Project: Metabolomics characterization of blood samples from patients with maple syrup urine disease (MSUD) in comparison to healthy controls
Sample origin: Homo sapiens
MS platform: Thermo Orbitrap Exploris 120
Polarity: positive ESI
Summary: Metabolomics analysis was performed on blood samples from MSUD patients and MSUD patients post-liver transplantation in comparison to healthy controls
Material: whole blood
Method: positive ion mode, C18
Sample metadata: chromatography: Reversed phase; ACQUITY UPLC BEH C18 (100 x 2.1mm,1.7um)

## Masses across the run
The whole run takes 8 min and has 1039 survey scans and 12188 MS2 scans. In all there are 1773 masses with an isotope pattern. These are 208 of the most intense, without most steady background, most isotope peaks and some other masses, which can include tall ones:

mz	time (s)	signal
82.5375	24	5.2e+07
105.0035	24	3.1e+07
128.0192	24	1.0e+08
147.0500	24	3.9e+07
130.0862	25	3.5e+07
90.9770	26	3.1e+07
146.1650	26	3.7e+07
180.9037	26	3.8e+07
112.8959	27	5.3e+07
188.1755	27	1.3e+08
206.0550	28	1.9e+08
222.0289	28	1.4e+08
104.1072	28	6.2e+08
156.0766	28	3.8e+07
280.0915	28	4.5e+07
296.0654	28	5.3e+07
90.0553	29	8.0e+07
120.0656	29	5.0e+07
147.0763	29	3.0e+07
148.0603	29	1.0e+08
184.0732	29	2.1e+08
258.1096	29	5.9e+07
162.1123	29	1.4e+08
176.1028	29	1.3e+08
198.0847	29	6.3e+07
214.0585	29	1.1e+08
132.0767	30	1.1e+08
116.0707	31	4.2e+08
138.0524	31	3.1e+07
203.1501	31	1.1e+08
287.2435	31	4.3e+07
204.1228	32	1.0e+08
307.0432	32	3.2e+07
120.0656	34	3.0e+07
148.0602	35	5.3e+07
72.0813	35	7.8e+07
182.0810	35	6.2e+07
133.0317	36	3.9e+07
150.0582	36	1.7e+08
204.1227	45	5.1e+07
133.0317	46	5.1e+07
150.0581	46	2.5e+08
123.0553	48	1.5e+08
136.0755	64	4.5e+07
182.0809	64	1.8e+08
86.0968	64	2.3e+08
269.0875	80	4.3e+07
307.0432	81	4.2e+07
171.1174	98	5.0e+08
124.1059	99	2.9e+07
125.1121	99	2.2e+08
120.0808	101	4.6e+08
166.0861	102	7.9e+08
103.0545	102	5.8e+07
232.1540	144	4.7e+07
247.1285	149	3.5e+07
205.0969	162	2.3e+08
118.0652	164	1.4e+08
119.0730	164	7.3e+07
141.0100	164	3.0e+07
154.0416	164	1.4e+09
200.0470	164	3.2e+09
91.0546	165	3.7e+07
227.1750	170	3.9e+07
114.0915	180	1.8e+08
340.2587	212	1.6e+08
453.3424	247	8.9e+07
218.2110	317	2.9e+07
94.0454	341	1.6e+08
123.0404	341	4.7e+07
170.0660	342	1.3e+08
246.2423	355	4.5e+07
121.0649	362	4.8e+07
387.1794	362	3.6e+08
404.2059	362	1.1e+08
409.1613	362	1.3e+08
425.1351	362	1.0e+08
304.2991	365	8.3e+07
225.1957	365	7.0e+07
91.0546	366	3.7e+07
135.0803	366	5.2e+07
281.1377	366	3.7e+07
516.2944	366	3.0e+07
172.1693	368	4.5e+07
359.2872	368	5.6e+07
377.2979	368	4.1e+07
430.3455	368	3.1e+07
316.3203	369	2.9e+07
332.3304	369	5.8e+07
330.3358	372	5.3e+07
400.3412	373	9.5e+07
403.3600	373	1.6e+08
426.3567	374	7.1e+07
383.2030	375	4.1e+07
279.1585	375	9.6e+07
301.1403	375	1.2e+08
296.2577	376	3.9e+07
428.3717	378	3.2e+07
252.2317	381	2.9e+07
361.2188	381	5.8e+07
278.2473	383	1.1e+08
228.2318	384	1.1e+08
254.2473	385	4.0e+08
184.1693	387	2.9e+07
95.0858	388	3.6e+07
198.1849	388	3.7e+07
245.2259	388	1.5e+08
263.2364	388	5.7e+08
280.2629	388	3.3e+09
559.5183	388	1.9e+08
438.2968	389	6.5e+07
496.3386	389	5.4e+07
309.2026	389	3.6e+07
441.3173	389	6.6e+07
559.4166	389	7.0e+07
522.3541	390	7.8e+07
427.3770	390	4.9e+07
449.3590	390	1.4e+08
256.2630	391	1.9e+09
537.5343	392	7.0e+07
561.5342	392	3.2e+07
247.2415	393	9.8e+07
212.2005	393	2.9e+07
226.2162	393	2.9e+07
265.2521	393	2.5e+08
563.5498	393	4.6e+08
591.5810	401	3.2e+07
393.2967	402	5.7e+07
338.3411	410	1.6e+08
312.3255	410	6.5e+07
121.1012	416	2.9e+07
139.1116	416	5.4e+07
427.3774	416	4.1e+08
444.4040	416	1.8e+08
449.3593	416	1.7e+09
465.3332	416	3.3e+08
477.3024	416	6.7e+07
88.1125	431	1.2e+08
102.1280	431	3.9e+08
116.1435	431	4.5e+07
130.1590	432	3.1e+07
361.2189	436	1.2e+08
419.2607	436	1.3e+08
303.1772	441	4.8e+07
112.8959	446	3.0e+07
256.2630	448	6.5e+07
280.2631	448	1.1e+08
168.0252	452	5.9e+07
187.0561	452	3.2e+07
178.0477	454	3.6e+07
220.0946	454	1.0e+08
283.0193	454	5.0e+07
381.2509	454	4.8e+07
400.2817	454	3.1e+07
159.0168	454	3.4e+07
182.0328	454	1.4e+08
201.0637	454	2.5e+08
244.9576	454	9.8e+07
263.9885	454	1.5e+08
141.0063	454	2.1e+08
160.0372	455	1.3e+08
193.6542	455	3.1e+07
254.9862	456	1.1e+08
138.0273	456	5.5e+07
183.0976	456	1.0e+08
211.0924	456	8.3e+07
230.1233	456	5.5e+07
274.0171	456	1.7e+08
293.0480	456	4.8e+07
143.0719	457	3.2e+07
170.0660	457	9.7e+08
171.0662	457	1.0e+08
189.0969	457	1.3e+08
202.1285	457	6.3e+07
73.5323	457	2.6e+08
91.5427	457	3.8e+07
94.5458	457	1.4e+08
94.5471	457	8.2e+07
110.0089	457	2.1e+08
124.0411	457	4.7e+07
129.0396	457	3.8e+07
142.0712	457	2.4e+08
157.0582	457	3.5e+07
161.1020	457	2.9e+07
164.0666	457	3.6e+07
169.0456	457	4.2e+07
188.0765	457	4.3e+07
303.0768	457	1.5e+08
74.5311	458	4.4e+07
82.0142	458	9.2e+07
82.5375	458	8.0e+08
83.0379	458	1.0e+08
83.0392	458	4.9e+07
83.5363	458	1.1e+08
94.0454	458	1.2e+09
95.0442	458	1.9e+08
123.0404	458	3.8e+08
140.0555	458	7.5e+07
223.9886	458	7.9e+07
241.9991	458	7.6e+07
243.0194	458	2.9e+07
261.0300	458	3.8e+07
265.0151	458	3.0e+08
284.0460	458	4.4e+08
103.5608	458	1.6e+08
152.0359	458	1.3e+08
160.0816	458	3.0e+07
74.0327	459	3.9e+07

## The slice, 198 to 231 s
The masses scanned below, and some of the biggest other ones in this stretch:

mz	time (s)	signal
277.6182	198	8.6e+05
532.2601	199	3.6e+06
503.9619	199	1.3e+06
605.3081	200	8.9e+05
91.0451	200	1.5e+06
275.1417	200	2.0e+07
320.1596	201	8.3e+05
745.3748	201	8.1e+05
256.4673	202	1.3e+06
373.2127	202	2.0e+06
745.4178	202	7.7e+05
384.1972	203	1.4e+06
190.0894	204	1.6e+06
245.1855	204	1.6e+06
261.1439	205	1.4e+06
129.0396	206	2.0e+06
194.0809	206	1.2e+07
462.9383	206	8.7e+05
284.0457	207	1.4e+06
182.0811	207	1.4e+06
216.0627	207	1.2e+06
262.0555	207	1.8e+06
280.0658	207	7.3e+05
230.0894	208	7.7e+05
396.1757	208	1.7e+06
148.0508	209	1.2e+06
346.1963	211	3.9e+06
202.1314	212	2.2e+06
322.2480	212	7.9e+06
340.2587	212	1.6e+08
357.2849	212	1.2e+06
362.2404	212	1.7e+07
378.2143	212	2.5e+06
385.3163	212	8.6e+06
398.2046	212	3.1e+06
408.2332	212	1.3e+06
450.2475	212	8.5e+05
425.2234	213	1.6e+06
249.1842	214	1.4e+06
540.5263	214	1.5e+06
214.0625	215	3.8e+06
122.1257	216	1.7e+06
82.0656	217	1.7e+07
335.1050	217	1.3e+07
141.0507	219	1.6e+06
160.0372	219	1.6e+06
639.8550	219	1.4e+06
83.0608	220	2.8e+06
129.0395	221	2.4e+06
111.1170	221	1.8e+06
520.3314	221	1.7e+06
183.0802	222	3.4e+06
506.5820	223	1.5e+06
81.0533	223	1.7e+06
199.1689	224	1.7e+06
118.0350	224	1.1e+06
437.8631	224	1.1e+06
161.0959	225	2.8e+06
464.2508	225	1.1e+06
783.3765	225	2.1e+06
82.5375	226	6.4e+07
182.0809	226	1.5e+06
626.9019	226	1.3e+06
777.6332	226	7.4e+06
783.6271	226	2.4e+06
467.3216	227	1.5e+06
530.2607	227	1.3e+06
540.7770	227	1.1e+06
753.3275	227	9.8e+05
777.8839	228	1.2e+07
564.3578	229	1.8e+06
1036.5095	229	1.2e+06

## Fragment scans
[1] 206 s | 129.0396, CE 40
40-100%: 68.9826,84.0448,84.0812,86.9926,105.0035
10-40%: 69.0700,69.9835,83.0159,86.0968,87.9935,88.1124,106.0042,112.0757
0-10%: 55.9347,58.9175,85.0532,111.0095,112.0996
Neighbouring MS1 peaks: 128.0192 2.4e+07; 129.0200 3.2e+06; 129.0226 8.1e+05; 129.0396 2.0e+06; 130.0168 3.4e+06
Reads as magnesium adduct ion (MgC4H9O3+). The spectrum may be mixed.

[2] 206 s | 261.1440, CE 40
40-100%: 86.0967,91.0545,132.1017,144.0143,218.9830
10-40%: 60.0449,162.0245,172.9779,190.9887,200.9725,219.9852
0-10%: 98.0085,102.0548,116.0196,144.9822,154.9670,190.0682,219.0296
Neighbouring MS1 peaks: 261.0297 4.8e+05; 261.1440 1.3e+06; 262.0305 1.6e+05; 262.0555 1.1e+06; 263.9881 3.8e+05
Tentative composition C11H21N2O5+. This spectrum alone may not be enough to confirm it.

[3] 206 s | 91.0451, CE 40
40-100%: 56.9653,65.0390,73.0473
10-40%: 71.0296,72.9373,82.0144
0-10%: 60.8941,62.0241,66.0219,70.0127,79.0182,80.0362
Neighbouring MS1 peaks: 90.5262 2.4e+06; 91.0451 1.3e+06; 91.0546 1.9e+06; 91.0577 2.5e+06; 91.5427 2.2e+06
Not annotated. The spectrum may be mixed.

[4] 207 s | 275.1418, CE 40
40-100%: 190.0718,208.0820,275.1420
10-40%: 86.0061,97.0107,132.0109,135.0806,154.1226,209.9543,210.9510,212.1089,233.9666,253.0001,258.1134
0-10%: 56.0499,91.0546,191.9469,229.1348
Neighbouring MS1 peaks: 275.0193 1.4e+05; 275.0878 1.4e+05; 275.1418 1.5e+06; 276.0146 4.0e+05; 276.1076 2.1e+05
The ion is C12H23N2O3S+. A better scan would help confirm this.

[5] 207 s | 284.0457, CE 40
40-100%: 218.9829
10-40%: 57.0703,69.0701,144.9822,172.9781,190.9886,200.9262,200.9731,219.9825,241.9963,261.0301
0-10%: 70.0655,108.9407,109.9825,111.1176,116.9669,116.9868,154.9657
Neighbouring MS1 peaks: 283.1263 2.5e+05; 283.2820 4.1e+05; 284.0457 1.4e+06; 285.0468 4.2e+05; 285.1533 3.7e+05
Likely inorganic or metal-containing ion.

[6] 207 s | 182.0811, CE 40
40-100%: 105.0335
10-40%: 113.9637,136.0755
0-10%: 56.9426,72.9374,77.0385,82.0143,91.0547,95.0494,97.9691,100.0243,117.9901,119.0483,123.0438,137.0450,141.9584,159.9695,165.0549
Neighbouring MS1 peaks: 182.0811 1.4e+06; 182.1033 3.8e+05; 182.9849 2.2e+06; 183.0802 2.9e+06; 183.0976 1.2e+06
Ion C9H12NO3+, likely [M+H]+ of C9H11NO3; structure open.
Peak assignments: 165.0549: C9H9O3+ loss of NH3; 136.0755: C8H10NO+ loss of CH2O2; 123.0438: C7H7O2+ loss of C2H5NO; 119.0483: C8H7O+ loss of CH5NO2; 105.0335: C7H5O+ loss of C2H7NO2; 95.0494: C6H7O+ loss of C3H5NO2; 91.0547: C7H7+ loss of C2H5NO3; 77.0385: C6H5+

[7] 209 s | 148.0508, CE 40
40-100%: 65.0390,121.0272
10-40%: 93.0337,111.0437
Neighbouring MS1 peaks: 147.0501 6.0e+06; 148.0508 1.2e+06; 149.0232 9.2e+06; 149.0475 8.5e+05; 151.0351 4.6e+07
Ranked ion formulas (unconfirmed): C7H6N3O+, score 0.66. If C7H6N3O+: fragments: 93.0337 C6H5O+, 65.0390 C5H5+.

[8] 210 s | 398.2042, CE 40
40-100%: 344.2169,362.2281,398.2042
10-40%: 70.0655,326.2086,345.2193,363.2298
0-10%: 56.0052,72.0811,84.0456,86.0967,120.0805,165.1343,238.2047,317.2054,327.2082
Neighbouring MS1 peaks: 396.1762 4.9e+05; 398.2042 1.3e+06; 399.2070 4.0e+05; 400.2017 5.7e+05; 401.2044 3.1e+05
Losses from the precursor: HCl to 362.2281. Low-mass fragments fit 86.0967 C5H12N+, 72.0811 C4H10N+, 70.0655 C4H8N+.

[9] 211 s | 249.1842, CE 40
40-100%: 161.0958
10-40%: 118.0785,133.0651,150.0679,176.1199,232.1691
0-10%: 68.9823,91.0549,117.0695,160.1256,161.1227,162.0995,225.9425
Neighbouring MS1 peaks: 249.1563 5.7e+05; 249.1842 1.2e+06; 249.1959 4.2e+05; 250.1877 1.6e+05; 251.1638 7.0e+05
Ion C16H25O2+, likely [M+H]+ of C16H24O2; structure open.
Peak assignments: 176.1199: C12H16O+•; 161.0958: C11H13O+ loss of C5H12O; 150.0679: C9H10O2+•; 133.0651: C9H9O+; 118.0785: C9H10+•; 117.0695: C9H9+; 91.0549: C7H7+

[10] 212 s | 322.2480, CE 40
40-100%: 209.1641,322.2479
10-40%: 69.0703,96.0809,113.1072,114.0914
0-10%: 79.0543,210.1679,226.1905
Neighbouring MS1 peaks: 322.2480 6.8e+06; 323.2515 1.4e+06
Tentative composition C18H32N3O2+.
Peak assignments: 322.2479: C18H32N3O2+ precursor; 209.1641: C12H21N2O+; 114.0914: C6H12NO+; 113.1072: C6H13N2+; 96.0809: C6H10N+; 79.0543: C6H7+; 69.0703: C5H9+

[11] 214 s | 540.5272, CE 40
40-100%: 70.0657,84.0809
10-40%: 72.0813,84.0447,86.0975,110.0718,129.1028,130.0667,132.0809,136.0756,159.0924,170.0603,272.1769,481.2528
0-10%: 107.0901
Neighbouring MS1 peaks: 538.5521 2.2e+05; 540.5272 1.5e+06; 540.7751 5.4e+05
Low-mass fragments fit 159.0924 C10H11N2+, 136.0756 C8H10NO+, 132.0809 C9H10N+, 129.1028 C6H13N2O+, 84.0809 C5H10N+, 84.0447 C4H6NO+, 72.0813 C4H10N+, 70.0657 C4H8N+.

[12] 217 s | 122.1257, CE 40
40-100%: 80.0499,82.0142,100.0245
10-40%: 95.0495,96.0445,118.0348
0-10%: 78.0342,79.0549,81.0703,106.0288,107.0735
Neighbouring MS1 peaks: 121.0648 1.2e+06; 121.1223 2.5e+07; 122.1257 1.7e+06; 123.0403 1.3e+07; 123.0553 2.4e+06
Not annotated.

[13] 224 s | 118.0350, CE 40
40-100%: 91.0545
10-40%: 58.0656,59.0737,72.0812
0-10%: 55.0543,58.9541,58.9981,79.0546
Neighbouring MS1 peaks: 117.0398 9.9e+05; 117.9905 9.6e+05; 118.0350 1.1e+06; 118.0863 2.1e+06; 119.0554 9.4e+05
No confident match or formula. The spectrum may be mixed.

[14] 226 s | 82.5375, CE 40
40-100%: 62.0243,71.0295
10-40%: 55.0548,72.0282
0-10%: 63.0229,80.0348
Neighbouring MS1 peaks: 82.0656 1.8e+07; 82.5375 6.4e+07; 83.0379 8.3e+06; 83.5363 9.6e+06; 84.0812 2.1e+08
Unassigned.

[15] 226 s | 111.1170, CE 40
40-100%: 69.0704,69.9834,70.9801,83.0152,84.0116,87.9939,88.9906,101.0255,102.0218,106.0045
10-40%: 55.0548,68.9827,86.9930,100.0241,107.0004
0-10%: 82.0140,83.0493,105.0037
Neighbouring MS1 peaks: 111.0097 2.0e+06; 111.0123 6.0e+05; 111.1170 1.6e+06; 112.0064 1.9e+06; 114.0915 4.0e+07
Losses from the precursor: C3H6 to 69.0704. Low-mass fragments fit 69.0704 C5H9+, 55.0548 C4H7+. The spectrum may be mixed.

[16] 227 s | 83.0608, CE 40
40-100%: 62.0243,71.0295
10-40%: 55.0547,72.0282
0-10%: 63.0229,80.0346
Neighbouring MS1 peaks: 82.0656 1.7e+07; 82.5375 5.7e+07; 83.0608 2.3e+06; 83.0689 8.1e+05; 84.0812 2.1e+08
Low-mass fragments fit 55.0547 C4H7+. The spectrum may be mixed.

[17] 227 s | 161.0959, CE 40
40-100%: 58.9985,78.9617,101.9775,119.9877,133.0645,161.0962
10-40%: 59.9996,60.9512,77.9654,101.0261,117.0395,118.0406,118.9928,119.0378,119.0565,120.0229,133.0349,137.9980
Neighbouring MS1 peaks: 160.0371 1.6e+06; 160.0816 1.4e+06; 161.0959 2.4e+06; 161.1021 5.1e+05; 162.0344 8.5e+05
Tentative composition C11H13O+. Some main peaks are unassigned, so the spectrum may be mixed.

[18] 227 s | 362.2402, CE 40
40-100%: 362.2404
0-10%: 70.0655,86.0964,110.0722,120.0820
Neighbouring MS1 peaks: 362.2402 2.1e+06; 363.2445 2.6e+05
[M+Na]+ of C18H33N3O3, probably O=C1CCCCCNC(=O)CCCCCNC(=O)CCCCCN1. Another ion of the same compound would help confirm this.
Peak assignments: 362.2404: C18H33N3NaO3+ precursor; 110.0722: C5H8N3+; 86.0964: C5H12N+; 70.0655: C4H8N+

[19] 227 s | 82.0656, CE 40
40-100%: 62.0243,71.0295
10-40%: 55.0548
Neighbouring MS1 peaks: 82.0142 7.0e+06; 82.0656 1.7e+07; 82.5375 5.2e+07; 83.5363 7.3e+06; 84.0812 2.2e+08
Low-mass fragments fit 55.0548 C4H7+. The spectrum may be mixed.

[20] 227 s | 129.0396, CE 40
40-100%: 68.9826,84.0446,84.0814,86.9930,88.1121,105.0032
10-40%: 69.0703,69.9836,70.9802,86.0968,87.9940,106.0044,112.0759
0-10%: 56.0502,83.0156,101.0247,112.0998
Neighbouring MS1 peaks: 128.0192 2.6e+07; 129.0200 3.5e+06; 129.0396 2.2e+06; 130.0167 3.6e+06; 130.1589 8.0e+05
Reads as magnesium adduct ion (MgC4H9O3+). The spectrum may be mixed.

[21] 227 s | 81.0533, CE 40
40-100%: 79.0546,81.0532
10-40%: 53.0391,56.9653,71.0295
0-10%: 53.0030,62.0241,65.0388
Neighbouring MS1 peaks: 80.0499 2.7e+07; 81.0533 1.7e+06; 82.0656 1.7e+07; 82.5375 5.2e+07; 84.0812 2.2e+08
Unassigned. The spectrum may be mixed.

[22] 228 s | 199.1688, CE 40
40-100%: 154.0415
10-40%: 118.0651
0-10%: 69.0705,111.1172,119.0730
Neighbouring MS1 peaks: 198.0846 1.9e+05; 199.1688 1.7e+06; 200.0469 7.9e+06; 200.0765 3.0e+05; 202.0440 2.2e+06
Tentative composition C12H23O2+. This spectrum alone may not be enough to confirm it. Some main peaks are unassigned, so the spectrum may be mixed.

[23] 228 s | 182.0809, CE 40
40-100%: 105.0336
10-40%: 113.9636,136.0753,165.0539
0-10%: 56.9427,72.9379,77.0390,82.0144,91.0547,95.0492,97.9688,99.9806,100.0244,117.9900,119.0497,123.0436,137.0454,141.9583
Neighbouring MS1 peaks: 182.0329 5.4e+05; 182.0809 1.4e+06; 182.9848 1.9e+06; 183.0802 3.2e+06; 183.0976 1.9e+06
Ion C9H12NO3+, likely [M+H]+ of C9H11NO3; structure open.
Peak assignments: 165.0539: C9H9O3+ loss of NH3; 136.0753: C8H10NO+ loss of CH2O2; 123.0436: C7H7O2+ loss of C2H5NO; 119.0497: C8H7O+ loss of CH5NO2; 105.0336: C7H5O+ loss of C2H7NO2; 95.0492: C6H7O+ loss of C3H5NO2; 91.0547: C7H7+ loss of C2H5NO3; 77.0390: C6H5+

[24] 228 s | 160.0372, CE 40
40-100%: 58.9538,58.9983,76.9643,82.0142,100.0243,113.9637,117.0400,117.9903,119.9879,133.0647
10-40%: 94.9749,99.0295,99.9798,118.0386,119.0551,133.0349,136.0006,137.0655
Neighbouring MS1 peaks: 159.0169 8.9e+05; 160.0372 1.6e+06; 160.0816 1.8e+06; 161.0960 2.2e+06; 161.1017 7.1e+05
Losses from the precursor: C3H6 to 117.9903. The spectrum may be mixed.

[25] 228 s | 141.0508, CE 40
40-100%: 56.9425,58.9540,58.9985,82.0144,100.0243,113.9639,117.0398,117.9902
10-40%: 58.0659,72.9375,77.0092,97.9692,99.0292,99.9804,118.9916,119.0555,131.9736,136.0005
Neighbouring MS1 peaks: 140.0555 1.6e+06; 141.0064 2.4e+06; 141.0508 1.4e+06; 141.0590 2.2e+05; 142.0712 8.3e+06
Reads as magnesium adduct ion (MgC4H9N2O2+). The spectrum may be mixed.

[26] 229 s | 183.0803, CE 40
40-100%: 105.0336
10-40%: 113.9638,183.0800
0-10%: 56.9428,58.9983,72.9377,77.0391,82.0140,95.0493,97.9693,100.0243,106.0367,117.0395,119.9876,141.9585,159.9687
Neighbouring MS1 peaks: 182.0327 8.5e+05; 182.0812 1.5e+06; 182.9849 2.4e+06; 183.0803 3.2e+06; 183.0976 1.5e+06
[M+H]+ of C13H10O, probably Benzophenone, O=C(c1ccccc1)c1ccccc1. The spectrum may be mixed.
Candidates for C13H10O [M+H]+, with the chance of each: Benzophenone, O=C(c1ccccc1)c1ccccc1 (0.81); none of these (0.19)
Peak assignments: 183.0800: C13H11O+ precursor; 105.0336: C7H5O+ benzoyl; 95.0493: C6H7O+ loss of C7H4; 77.0391: C6H5+ phenyl

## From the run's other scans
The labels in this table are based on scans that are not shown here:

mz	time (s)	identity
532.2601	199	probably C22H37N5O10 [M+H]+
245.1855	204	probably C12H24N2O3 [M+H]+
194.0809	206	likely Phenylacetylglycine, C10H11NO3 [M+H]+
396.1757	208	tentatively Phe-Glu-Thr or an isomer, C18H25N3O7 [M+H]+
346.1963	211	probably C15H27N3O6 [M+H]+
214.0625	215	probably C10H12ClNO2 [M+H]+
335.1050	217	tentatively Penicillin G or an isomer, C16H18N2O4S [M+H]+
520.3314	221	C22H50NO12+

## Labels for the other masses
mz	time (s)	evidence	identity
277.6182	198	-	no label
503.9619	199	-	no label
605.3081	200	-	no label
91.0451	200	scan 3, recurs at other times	no label (perhaps background, or a peak's tail)
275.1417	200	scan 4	probably C12H23N2O3S+
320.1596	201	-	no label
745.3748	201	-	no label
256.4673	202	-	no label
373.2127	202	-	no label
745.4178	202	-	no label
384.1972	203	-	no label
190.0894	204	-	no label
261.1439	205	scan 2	tentatively C11H21N2O5+
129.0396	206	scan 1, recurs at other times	probably a magnesium adduct ion (perhaps background, or a peak's tail)
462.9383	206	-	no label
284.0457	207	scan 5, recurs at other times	probably an inorganic or metal-containing ion (perhaps background, or a peak's tail)
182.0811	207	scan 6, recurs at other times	probably C9H11NO3 [M+H]+ (perhaps background, or a peak's tail)
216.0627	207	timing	probably [M+Na]+ of the molecule that gives 194.0809 (likely Phenylacetylglycine)
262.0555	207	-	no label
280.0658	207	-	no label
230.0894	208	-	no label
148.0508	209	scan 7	no label
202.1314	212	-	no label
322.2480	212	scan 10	tentatively C18H32N3O2+
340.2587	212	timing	probably [M+H]+ of the molecule that gives 362.2404 (likely O=C1CCCCCNC(=O)CCCCCNC(=O)CCCCCN1), usually a lab contaminant
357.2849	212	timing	probably [M+NH4]+ of the molecule that gives 362.2404 (likely O=C1CCCCCNC(=O)CCCCCNC(=O)CCCCCN1), usually a lab contaminant
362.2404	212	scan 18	likely O=C1CCCCCNC(=O)CCCCCNC(=O)CCCCCN1, C18H33N3O3 [M+Na]+, usually a lab contaminant
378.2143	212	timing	probably [M+K]+ of the molecule that gives 362.2404 (likely O=C1CCCCCNC(=O)CCCCCNC(=O)CCCCCN1), usually a lab contaminant
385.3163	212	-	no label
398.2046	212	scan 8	no label
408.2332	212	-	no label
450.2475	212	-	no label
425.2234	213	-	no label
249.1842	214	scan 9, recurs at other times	probably C16H24O2 [M+H]+ (perhaps background, or a peak's tail)
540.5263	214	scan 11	no label
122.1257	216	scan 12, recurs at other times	no label (perhaps background, or a peak's tail)
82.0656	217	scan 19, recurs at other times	no label (perhaps background, or a peak's tail)
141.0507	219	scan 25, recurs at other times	probably a magnesium adduct ion (perhaps background, or a peak's tail)
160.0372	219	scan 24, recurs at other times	no label (perhaps background, or a peak's tail)
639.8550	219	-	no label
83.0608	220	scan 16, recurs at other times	no label (perhaps background, or a peak's tail)
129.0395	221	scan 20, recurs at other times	probably a magnesium adduct ion (perhaps background, or a peak's tail)
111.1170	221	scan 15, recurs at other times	no label (perhaps background, or a peak's tail)
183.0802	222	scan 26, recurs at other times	likely Benzophenone, C13H10O [M+H]+ (the spectrum may be mixed), usually a lab contaminant (perhaps background, or a peak's tail)
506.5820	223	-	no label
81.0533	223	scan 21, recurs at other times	no label (perhaps background, or a peak's tail)
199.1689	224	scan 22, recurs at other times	tentatively C12H23O2+ (the spectrum may be mixed) (perhaps background, or a peak's tail)
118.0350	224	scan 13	no label
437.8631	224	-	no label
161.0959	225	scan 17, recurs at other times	tentatively C11H13O+ (the spectrum may be mixed) (perhaps background, or a peak's tail)
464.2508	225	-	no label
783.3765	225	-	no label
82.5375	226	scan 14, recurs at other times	no label (perhaps background, or a peak's tail)
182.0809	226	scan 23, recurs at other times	probably C9H11NO3 [M+H]+ (perhaps background, or a peak's tail)
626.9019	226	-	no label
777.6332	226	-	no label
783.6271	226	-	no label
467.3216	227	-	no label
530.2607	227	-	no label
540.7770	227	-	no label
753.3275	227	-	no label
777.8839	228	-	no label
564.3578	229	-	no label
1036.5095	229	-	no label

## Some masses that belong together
- At 206 s, 2 masses probably come from one molecule, likely Phenylacetylglycine (C10H11NO3): 194.0809 [M+H]+ and 216.0627 [M+Na]+.
- At 212 s, 4 masses probably come from one molecule, likely O=C1CCCCCNC(=O)CCCCCNC(=O)CCCCCN1 (C18H33N3O3), usually a lab contaminant: 362.2404 [M+Na]+, 340.2587 [M+H]+, 357.2849 [M+NH4]+ and 378.2143 [M+K]+.